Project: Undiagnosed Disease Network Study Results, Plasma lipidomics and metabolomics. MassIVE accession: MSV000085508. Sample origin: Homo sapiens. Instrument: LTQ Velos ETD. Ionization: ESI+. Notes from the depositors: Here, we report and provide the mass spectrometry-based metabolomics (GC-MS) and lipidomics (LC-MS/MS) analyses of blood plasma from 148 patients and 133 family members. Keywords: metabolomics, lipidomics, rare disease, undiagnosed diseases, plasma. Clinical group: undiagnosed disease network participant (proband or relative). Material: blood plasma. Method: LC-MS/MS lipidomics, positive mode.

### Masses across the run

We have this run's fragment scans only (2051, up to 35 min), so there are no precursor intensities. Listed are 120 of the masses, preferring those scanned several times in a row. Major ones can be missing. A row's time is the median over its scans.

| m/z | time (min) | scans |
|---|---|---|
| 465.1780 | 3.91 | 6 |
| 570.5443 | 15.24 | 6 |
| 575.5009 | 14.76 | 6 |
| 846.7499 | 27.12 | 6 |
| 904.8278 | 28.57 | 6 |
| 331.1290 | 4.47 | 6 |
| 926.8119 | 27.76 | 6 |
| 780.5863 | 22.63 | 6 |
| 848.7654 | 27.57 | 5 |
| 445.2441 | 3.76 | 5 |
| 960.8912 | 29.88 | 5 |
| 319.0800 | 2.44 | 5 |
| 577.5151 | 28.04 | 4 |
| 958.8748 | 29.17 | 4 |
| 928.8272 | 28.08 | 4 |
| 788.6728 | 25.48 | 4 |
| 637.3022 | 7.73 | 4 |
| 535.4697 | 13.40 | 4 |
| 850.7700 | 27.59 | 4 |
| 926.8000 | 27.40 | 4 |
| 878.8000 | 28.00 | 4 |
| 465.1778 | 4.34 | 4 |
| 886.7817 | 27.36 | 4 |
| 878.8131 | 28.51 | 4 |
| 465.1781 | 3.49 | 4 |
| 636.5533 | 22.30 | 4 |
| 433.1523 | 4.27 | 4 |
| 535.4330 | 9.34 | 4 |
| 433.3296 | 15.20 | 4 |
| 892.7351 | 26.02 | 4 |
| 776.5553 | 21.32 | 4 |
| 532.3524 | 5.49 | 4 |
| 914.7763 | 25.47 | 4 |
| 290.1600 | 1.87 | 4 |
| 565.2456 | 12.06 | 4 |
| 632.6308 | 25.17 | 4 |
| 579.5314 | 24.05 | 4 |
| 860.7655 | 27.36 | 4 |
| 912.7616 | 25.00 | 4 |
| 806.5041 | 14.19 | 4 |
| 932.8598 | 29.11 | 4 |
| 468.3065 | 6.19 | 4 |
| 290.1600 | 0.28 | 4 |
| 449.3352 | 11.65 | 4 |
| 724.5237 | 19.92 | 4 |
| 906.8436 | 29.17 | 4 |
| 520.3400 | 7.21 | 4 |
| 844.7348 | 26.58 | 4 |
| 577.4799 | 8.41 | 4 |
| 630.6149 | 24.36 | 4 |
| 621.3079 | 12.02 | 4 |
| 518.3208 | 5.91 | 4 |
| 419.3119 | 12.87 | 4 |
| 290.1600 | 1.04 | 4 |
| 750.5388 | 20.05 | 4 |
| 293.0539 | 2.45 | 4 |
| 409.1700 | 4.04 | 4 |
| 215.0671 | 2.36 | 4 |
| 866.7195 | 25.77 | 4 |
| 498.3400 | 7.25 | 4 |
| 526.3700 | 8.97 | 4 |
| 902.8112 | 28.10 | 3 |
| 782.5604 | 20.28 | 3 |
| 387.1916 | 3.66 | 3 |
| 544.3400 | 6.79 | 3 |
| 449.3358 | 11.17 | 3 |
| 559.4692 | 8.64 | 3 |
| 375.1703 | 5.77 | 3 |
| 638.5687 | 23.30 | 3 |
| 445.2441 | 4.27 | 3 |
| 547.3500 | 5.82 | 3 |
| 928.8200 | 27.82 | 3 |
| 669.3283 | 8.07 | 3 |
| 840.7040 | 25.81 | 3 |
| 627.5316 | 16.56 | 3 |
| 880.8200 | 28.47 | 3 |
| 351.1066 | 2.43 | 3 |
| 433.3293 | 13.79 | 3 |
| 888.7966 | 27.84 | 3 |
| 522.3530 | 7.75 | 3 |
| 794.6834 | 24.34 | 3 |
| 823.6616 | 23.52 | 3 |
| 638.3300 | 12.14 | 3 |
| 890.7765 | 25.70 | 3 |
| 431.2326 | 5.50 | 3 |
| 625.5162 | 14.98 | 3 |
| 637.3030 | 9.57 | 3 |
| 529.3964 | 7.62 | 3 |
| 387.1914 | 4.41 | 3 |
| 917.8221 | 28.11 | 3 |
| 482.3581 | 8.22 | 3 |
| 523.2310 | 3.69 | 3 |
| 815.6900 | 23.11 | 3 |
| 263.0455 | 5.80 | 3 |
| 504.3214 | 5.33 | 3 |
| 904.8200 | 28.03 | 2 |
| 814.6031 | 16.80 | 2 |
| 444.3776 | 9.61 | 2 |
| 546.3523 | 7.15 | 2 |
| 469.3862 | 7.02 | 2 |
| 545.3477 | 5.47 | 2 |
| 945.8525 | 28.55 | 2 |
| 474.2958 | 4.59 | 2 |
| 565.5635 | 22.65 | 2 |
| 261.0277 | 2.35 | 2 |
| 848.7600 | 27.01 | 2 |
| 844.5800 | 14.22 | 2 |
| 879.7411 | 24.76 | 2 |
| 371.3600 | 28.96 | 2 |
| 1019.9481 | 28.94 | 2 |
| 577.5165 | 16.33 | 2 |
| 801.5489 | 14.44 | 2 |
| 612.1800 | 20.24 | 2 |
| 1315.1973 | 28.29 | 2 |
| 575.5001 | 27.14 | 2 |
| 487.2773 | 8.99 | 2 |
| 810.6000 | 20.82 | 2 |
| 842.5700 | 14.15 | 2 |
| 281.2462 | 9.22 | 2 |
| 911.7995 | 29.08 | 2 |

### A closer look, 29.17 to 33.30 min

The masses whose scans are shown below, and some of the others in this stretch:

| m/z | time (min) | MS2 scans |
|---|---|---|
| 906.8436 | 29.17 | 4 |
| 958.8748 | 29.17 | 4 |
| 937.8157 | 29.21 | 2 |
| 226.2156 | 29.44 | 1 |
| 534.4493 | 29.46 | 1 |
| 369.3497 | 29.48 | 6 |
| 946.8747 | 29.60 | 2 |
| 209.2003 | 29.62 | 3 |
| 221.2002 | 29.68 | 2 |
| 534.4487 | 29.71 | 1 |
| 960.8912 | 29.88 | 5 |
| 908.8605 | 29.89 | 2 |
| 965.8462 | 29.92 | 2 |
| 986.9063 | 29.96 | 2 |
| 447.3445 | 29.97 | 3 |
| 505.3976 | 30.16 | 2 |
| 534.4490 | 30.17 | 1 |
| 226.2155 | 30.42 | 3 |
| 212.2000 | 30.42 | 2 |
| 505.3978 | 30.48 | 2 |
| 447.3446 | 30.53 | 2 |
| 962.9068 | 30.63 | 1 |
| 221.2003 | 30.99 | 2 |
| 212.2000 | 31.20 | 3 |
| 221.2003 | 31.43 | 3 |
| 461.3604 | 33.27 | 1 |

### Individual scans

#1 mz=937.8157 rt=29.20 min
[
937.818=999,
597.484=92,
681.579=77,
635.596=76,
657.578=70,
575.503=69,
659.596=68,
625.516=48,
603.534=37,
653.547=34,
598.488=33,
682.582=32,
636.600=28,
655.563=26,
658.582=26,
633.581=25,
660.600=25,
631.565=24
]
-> C59H110NaO6+; most likely C59H110O6 as [M+Na]+. No structure assigned. Class: Glycerolipids.
Fragment ions:
- 575.503: C37H67O4+
- 597.484: C37H66NaO4+
- 603.534: C39H71O4+
- 625.516: C39H70NaO4+
- 631.565: C41H75O4+
- 633.581: C41H77O4+
- 635.596: C41H79O4+
- 653.547: C41H74NaO4+
- 659.596: C43H79O4+
- 681.579: C43H78NaO4+
- 937.818: precursor

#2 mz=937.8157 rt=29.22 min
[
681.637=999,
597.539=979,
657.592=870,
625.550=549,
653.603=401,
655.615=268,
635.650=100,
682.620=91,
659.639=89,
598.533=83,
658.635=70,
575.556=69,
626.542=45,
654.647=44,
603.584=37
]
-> Ion formula C59H110NaO6+; adduct and structure open. This scan alone may not settle the call.

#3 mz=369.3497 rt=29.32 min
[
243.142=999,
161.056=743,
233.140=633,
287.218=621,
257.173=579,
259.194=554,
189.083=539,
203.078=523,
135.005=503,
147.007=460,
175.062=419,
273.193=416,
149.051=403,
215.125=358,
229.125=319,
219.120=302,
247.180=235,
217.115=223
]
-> Ion formula C27H45+; adduct and structure open. This scan alone may not settle the call. Some main peaks are unassigned, so the spectrum may be mixed.

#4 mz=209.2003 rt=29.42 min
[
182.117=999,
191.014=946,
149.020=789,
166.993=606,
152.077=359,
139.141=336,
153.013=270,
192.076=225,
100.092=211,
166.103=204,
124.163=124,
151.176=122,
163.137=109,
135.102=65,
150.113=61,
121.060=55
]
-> Ion formula C13H25N2+; adduct and structure open. This scan alone may not settle the call. Some main peaks are unassigned, so the spectrum may be mixed.

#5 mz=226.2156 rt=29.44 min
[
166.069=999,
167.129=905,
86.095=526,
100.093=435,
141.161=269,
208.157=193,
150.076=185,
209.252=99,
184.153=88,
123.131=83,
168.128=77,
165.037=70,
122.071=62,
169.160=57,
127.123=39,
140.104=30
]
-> Unassigned.

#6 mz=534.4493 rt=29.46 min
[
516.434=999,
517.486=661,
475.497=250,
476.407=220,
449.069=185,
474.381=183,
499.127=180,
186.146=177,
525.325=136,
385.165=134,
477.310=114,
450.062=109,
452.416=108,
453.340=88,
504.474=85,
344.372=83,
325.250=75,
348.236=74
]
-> Ion formula probably C33H60NO4+.

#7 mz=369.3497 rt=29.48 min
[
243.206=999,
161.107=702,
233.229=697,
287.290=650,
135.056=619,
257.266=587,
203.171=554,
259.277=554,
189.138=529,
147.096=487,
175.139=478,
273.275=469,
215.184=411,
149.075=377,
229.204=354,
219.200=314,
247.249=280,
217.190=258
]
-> Ion formula probably C27H45+. This scan alone may not settle the call. Some main peaks are unassigned, so the spectrum may be mixed.

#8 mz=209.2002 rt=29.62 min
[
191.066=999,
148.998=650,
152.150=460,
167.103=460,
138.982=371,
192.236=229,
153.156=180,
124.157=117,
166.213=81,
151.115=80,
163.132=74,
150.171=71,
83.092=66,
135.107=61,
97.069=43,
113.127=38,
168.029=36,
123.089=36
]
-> Ion formula C13H25N2+; adduct and structure open. This scan alone may not settle the call. Some main peaks are unassigned, so the spectrum may be mixed.

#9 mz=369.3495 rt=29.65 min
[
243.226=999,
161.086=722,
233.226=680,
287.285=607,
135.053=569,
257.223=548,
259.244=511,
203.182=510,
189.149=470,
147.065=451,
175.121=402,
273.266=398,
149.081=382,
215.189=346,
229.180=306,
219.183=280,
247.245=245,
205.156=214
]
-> Ion formula probably C27H45+. This scan alone may not settle the call. Some main peaks are unassigned, so the spectrum may be mixed.

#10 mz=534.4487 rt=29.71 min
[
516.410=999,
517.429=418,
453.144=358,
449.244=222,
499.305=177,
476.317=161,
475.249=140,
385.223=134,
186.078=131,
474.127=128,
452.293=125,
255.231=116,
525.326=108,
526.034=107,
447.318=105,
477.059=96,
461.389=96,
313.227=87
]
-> Ion formula probably C33H60NO4+. Some main peaks are unassigned, so the spectrum may be mixed.

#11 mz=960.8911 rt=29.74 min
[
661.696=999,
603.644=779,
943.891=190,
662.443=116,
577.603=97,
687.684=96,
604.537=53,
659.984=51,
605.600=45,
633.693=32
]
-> Ion formula probably C61H118NO6+. This scan alone may not settle the call.

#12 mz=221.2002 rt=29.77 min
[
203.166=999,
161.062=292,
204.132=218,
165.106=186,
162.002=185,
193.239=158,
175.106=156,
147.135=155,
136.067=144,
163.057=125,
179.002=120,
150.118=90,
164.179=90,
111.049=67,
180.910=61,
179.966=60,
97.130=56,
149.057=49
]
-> Ion formula probably C14H25N2+. Some main peaks are unassigned, so the spectrum may be mixed.

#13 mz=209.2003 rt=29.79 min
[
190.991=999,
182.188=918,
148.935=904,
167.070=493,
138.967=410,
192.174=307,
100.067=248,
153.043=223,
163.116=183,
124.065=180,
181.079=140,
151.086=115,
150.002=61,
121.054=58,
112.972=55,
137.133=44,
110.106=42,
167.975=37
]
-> Ion formula C13H25N2+; adduct and structure open. This scan alone may not settle the call. Some main peaks are unassigned, so the spectrum may be mixed.

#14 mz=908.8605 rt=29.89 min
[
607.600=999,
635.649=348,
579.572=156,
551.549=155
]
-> Ion formula C57H114NO6+; adduct and structure open. This scan alone may not settle the call.
Fragment ions:
- 607.600: C40H79O3+

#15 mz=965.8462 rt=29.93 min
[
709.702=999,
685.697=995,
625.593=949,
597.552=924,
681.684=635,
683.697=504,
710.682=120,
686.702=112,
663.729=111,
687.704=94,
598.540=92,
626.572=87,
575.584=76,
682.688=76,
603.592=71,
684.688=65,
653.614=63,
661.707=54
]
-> Ion formula probably C61H114NaO6+. This scan alone may not settle the call.

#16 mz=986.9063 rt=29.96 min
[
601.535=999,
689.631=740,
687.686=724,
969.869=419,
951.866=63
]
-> Ion formula probably C63H120NO6+. Class: Glycerolipids.
Fragment ions:
- 689.631: C44H83NO4+•

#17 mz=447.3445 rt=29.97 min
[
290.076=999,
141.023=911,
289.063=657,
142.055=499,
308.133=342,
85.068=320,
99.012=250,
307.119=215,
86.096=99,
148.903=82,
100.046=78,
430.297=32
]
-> Ion formula probably C28H47O4+. This scan alone may not settle the call. Some main peaks are unassigned, so the spectrum may be mixed.

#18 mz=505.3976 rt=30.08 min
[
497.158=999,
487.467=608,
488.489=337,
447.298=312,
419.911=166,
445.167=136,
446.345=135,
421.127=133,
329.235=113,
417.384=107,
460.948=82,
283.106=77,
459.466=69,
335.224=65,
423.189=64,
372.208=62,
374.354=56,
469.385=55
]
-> Ion formula probably C30H53N2O4+. This scan alone may not settle the call. Some main peaks are unassigned, so the spectrum may be mixed.

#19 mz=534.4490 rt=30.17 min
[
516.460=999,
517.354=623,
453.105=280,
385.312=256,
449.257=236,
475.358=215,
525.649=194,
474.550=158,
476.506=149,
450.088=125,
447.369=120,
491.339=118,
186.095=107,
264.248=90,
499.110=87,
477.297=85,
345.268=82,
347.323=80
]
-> Ion formula probably C33H60NO4+. This scan alone may not settle the call. Some main peaks are unassigned, so the spectrum may be mixed.

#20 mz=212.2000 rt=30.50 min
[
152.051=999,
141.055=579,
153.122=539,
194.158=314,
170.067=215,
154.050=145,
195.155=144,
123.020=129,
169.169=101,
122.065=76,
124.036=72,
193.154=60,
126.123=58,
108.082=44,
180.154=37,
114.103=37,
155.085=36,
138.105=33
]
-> Ion formula probably C13H26NO+. This scan alone may not settle the call. Some main peaks are unassigned, so the spectrum may be mixed.

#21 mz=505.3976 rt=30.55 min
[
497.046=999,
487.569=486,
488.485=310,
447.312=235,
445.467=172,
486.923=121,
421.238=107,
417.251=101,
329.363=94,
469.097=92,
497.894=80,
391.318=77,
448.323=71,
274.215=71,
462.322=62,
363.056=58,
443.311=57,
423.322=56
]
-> Ion formula probably C30H53N2O4+. This scan alone may not settle the call. Some main peaks are unassigned, so the spectrum may be mixed.

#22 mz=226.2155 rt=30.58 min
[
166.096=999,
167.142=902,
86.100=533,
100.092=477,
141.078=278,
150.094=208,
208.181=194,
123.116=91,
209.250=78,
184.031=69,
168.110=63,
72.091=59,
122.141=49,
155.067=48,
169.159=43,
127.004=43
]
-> Precursor loses C3H9N to 167.142. Fragments with one fitting formula: 123.116 C9H15+.

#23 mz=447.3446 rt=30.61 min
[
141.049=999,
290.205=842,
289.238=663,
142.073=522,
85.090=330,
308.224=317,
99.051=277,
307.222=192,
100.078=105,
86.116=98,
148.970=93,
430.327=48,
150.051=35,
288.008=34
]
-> Ion formula probably C28H47O4+. This scan alone may not settle the call. Some main peaks are unassigned, so the spectrum may be mixed.

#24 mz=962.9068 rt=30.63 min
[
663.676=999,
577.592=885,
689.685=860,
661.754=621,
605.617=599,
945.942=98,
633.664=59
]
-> Ion formula probably C61H120NO6+.

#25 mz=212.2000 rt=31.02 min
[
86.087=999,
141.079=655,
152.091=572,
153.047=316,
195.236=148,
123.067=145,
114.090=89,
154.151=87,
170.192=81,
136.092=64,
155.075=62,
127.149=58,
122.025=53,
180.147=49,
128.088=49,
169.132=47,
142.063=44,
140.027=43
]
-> Ion formula probably C13H26NO+. This scan alone may not settle the call. Some main peaks are unassigned, so the spectrum may be mixed.

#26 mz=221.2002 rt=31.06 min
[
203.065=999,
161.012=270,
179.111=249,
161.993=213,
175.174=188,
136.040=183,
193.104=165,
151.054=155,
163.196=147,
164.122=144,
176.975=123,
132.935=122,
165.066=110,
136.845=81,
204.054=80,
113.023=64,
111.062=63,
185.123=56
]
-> No annotation.

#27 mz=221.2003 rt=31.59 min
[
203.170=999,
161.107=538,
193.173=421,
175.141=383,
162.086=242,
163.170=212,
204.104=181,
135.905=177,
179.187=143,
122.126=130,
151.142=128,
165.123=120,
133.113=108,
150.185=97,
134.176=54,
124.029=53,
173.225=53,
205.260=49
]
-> Unassigned.

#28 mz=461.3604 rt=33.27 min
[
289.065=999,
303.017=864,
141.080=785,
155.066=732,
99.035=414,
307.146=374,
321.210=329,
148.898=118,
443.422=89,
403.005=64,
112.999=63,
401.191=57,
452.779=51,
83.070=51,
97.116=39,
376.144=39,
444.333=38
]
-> Ion formula probably C29H49O4+. This ion alone may not settle the call. Some main peaks are unassigned, so the spectrum may be mixed.

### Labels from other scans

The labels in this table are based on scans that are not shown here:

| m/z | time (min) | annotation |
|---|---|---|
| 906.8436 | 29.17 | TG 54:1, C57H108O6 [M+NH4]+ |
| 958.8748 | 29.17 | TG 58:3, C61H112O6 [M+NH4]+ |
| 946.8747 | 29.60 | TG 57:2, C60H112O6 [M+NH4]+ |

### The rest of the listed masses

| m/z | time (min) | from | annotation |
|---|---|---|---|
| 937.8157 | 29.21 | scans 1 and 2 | probably C59H110O6 [M+Na]+ |
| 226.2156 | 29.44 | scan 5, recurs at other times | unknown (perhaps background, or a peak's tail) |
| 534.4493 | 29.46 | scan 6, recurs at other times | tentatively C33H60NO4+ (perhaps background, or a peak's tail) |
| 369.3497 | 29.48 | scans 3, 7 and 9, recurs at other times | probably C27H45+ (the spectrum may be mixed) (perhaps background, or a peak's tail) |
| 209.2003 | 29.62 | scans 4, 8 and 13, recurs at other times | probably C13H25N2+ (the spectrum may be mixed) (perhaps background, or a peak's tail) |
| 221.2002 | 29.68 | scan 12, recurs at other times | tentatively C14H25N2+ (the spectrum may be mixed) (perhaps background, or a peak's tail) |
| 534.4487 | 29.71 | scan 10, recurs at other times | tentatively C33H60NO4+ (the spectrum may be mixed) (perhaps background, or a peak's tail) |
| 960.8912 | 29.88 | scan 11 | tentatively C61H118NO6+ |
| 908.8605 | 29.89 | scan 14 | probably C57H114NO6+ |
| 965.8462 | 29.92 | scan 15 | tentatively C61H114NaO6+ |
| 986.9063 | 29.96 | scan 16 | tentatively C63H120NO6+ |
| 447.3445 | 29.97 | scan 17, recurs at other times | tentatively C28H47O4+ (the spectrum may be mixed) (perhaps background, or a peak's tail) |
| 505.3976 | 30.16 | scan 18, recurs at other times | tentatively C30H53N2O4+ (the spectrum may be mixed) (perhaps background, or a peak's tail) |
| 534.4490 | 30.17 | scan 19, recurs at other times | tentatively C33H60NO4+ (the spectrum may be mixed) (perhaps background, or a peak's tail) |
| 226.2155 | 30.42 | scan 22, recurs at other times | unknown (perhaps background, or a peak's tail) |
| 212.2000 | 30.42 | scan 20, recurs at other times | tentatively C13H26NO+ (the spectrum may be mixed) (perhaps background, or a peak's tail) |
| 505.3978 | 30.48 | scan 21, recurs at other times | tentatively C30H53N2O4+ (the spectrum may be mixed) (perhaps background, or a peak's tail) |
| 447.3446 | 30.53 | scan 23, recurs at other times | tentatively C28H47O4+ (the spectrum may be mixed) (perhaps background, or a peak's tail) |
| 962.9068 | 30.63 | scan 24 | tentatively C61H120NO6+ |
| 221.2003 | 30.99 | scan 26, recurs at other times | unknown (perhaps background, or a peak's tail) |
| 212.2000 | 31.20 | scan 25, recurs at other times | tentatively C13H26NO+ (the spectrum may be mixed) (perhaps background, or a peak's tail) |
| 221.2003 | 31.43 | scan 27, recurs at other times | unknown (perhaps background, or a peak's tail) |
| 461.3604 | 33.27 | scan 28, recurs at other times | tentatively C29H49O4+ (the spectrum may be mixed) (perhaps background, or a peak's tail) |